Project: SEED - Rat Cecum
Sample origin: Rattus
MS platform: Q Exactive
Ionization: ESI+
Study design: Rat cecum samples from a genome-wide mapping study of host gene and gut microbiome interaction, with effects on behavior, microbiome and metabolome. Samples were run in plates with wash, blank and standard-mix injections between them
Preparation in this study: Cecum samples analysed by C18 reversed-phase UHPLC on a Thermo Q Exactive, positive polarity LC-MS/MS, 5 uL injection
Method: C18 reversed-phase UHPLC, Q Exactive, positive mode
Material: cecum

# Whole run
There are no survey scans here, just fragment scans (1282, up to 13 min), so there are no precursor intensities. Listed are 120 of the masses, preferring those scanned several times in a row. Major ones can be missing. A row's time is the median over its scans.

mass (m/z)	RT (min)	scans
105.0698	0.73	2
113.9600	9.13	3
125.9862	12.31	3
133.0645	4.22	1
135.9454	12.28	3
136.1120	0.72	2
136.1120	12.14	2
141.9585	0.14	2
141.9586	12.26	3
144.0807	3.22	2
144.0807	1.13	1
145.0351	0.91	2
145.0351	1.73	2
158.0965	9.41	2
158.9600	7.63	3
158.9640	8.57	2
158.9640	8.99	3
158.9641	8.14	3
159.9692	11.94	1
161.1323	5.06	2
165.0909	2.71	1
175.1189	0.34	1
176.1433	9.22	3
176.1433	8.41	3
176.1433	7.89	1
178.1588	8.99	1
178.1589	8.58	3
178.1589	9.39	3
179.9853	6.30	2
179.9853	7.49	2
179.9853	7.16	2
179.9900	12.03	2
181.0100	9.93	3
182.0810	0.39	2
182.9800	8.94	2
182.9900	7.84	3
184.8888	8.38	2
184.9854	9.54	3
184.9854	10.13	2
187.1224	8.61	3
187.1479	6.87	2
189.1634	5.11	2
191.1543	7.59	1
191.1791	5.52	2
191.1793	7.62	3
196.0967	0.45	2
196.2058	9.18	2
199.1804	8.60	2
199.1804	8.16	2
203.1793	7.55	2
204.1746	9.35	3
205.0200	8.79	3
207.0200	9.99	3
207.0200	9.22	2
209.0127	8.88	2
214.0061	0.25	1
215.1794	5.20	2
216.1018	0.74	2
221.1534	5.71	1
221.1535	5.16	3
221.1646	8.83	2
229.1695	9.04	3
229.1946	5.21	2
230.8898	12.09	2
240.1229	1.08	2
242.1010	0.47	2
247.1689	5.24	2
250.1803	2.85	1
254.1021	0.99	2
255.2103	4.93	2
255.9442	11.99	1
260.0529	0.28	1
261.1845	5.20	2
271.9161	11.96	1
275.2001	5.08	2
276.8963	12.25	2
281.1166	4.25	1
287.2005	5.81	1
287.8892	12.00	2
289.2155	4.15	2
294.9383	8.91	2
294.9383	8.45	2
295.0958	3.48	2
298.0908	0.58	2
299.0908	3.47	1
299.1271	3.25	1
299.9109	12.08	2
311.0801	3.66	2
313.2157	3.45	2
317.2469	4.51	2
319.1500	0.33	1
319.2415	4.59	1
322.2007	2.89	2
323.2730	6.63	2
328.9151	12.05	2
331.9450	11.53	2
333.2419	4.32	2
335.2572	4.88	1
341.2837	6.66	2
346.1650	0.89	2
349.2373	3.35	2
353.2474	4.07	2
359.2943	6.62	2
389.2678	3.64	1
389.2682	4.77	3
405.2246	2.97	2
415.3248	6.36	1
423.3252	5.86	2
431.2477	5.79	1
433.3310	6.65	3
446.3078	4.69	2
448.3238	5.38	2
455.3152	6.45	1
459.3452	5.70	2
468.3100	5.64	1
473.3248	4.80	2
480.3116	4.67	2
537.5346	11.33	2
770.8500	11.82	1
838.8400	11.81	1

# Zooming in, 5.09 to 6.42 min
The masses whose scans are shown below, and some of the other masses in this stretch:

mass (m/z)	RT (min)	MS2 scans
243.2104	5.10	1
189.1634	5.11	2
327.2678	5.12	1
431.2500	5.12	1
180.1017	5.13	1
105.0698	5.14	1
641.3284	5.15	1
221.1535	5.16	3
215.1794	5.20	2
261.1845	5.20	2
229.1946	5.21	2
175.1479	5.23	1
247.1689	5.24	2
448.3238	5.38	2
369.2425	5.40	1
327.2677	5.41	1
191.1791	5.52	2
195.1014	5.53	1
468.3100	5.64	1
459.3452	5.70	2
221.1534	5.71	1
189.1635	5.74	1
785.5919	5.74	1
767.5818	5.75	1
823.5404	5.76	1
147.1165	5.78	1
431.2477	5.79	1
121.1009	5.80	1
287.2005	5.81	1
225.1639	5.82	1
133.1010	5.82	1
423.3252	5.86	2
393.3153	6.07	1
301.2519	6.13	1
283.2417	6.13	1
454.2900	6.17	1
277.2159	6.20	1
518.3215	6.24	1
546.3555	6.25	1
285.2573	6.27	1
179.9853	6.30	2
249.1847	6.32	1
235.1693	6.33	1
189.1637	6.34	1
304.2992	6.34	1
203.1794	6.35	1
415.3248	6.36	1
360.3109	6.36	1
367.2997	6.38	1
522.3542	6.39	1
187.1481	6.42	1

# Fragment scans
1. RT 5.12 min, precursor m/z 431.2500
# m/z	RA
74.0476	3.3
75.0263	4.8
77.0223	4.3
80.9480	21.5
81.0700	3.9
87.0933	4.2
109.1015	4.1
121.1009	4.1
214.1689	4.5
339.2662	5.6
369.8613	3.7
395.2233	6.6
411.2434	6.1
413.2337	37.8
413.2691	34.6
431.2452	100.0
Precursor loses HF to 411.2434. By mass alone: 121.1009 C9H13+, 109.1015 C8H13+, 81.0700 C6H9+. Formula: undetermined. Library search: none.

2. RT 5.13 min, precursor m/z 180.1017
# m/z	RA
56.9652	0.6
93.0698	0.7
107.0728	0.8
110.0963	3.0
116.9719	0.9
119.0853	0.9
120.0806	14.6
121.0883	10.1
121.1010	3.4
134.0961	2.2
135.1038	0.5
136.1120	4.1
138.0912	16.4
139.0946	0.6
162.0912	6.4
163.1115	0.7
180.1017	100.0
The ion is C10H14NO2+.

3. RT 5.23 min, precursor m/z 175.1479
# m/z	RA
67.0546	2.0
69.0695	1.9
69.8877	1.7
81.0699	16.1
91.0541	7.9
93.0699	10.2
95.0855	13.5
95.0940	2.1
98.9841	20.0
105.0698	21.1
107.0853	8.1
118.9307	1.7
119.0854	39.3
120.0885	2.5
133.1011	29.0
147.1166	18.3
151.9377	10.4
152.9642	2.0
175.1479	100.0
The ion is C13H19+.

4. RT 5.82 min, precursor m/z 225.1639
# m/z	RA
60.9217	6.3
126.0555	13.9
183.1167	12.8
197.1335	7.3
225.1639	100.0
Precursor loses C2H4 to 197.1335, C3H6 to 183.1167. The ion is C17H21+. A better scan would help confirm this.

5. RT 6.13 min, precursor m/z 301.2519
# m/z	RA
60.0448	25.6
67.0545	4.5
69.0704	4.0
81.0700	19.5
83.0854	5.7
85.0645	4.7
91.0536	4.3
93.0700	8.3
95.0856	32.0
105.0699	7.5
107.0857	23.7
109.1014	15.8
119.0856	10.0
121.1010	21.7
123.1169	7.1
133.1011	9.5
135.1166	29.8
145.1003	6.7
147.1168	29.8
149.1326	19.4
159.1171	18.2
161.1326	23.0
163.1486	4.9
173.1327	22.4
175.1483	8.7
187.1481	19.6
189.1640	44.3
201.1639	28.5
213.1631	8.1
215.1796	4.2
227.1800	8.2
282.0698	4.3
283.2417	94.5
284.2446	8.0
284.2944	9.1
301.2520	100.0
Fragments: 283.2417 C21H31+, 189.1640 C14H21+. The ion is C21H33O+. Class: Steroids and steroid derivatives.

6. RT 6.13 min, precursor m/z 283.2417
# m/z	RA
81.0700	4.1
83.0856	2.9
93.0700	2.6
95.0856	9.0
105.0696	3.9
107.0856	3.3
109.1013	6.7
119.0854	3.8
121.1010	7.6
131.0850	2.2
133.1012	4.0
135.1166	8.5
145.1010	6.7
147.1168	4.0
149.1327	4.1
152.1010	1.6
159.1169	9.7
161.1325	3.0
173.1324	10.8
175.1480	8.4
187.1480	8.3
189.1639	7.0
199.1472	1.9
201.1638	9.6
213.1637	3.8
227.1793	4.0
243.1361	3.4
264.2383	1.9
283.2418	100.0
Peaks explained: 201.1638 C15H21+, 175.1480 C13H19+, 173.1324 C13H17+, 159.1169 C12H15+, 135.1166 C10H15+, 95.0856 C7H11+. The ion is C21H31+.
Chance of each structure for C21H34O2 [M+H-2H2O]+:
- C=CC1CCC2C3C(O)CC4CC(O)CCC4(C)C3CCC12C (0.16)
- C=CC1CCC2C3CCC4CC(O)CCC4(C)C3CC(O)C12C (0.09)
- none of these (0.75)

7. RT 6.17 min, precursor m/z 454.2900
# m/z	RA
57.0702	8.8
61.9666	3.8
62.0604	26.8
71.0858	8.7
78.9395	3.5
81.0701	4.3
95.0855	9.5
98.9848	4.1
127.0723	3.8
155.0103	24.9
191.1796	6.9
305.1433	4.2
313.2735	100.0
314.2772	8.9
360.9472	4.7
Peaks explained: 313.2735 C19H37O3+, 155.0103 C3H8O5P+, 95.0855 C7H11+, 71.0858 C5H11+, 62.0604 C2H8NO+, 57.0702 C4H9+. Lipid: LPE 16:0 (C21H44NO7P, [M+H]+).

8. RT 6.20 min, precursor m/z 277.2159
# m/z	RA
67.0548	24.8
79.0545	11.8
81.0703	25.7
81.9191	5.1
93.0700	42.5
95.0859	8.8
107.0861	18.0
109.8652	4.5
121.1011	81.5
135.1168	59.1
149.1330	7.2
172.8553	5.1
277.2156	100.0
Peaks explained: 135.1168 C10H15+, 121.1011 C9H13+, 93.0700 C7H9+. The ion is C18H29O2+. Class: Fatty Acyls.

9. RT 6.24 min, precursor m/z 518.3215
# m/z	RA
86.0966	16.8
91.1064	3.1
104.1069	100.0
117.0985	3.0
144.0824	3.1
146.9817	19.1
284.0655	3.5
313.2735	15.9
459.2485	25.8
Neutral losses: C3H9N (trimethylamine) to 459.2485. Characteristic ions: 104.1069 choline. [M+Na]+ of LPC 16:0, C24H50NO7P; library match, given at the level the spectrum supports. Class: lysophosphatidylcholine.

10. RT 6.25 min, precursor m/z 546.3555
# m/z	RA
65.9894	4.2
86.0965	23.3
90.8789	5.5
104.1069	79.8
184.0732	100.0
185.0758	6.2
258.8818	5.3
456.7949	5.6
Fragments: 184.0732 C5H15NO4P+, 104.1069 C5H14NO+, 86.0965 C5H12N+. Level 3: LPC 20:3 | C28H52NO7P | [M+H]+. Double-bond position and branching are not determined.

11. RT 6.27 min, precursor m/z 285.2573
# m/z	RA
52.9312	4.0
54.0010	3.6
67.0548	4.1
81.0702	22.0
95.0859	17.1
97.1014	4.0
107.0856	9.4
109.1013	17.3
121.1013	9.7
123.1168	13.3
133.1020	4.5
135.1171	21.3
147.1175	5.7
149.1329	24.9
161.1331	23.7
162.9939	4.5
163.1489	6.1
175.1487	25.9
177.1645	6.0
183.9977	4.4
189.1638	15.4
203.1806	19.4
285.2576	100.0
The ion is C21H33+. Class: Steroids and steroid derivatives.
Chance of each structure:
- pregnanediol, CC(O)C1CCC2C3CCC4CC(O)CCC4(C)C3CCC12C as [M+H-2H2O]+ (0.46)
- 5alpha-pregnene-3beta-ol, C=CC1CCC2C3CCC4CC(O)CCC4(C)C3CCC12C as [M+H-H2O]+ (0.04)
- none of these (0.50)

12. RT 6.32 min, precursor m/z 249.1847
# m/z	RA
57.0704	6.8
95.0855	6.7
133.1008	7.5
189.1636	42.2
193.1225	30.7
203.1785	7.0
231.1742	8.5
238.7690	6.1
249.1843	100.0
The ion is C16H25O2+.

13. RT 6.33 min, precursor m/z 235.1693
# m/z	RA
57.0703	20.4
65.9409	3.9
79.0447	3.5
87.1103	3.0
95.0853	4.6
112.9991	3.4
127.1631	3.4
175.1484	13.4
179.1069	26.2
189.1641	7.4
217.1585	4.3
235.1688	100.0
The ion is C15H23O2+.

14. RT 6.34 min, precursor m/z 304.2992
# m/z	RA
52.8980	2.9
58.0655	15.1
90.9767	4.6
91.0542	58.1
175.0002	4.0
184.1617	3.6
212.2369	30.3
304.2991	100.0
[M]+ of C21H38N: Benzododecinium, CCCCCCCCCCCC[N+](C)(C)Cc1ccccc1, or an isomer much like it. Class: Benzene and substituted derivatives.

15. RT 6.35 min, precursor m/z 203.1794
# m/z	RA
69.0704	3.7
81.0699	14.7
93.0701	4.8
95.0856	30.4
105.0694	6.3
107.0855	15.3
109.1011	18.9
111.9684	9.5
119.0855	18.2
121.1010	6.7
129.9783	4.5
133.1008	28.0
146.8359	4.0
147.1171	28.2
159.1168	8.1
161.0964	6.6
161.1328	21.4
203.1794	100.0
Fragments: 161.1328 C12H17+, 147.1171 C11H15+, 133.1008 C10H13+, 95.0856 C7H11+. The ion is C15H23+.

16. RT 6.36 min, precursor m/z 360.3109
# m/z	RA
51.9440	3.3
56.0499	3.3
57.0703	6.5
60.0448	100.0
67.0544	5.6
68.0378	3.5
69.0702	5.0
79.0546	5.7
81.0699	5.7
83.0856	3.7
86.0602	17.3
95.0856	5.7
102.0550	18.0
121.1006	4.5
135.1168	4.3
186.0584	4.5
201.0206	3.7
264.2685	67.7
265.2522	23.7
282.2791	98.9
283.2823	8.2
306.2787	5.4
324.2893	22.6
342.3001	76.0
Fragments: 282.2791 C18H36NO+, 60.0448 C2H6NO+. Lipid Cer 20:0;O3 (C20H41NO4, [M+H]+), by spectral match. (ceramide)

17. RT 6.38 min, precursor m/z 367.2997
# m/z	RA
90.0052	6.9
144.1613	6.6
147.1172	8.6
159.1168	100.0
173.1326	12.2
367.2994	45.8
Fragments: 173.1326 C13H17+, 159.1168 C12H15+, 147.1172 C11H15+. The ion is C26H39O+.

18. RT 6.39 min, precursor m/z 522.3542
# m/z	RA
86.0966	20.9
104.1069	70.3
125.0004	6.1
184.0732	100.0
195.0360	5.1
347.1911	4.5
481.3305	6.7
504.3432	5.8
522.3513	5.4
Level 3: LPC 18:1 | C26H52NO7P | [M+H]+.

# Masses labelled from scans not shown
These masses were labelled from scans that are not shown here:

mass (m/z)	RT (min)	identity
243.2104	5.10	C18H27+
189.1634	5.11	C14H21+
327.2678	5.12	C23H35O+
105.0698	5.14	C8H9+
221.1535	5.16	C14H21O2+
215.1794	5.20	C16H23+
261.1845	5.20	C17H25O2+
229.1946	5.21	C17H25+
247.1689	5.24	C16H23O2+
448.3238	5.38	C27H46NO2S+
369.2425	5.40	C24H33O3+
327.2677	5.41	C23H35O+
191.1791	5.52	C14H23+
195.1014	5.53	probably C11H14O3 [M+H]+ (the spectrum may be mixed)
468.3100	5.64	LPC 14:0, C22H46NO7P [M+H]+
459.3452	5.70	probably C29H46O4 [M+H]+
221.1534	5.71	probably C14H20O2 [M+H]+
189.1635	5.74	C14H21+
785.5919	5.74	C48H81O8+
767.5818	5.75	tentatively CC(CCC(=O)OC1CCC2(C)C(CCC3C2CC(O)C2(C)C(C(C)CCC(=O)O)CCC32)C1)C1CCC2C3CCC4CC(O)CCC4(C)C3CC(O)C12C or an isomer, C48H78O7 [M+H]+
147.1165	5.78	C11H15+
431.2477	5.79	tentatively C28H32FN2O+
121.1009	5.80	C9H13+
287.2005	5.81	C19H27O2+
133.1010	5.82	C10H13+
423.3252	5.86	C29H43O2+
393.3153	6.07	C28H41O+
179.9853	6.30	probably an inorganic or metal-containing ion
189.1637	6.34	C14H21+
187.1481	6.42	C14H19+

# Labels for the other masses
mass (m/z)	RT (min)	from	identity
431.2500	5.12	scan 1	not assigned
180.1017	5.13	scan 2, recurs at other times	C10H14NO2+ (perhaps background, or a peak's tail)
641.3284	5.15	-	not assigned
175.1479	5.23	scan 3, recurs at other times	C13H19+ (perhaps background, or a peak's tail)
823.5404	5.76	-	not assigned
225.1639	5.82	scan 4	probably C17H21+
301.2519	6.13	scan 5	C21H33O+
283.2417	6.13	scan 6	C21H31+
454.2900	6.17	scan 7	LPE 16:0, C21H44NO7P [M+H]+
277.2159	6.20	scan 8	C18H29O2+
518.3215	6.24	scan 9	putatively LPC 16:0, C24H50NO7P [M+Na]+
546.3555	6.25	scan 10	LPC 20:3, C28H52NO7P [M+H]+
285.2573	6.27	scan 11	C21H33+
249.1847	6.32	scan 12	C16H25O2+
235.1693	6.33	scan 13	C15H23O2+
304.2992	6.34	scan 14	Benzododecinium or an isomer, C21H38N [M]+, usually a lab contaminant
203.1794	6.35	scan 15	C15H23+
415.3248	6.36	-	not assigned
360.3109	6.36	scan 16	putatively Cer 20:0;O3, C20H41NO4 [M+H]+
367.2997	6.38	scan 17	C26H39O+
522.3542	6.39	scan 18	LPC 18:1, C26H52NO7P [M+H]+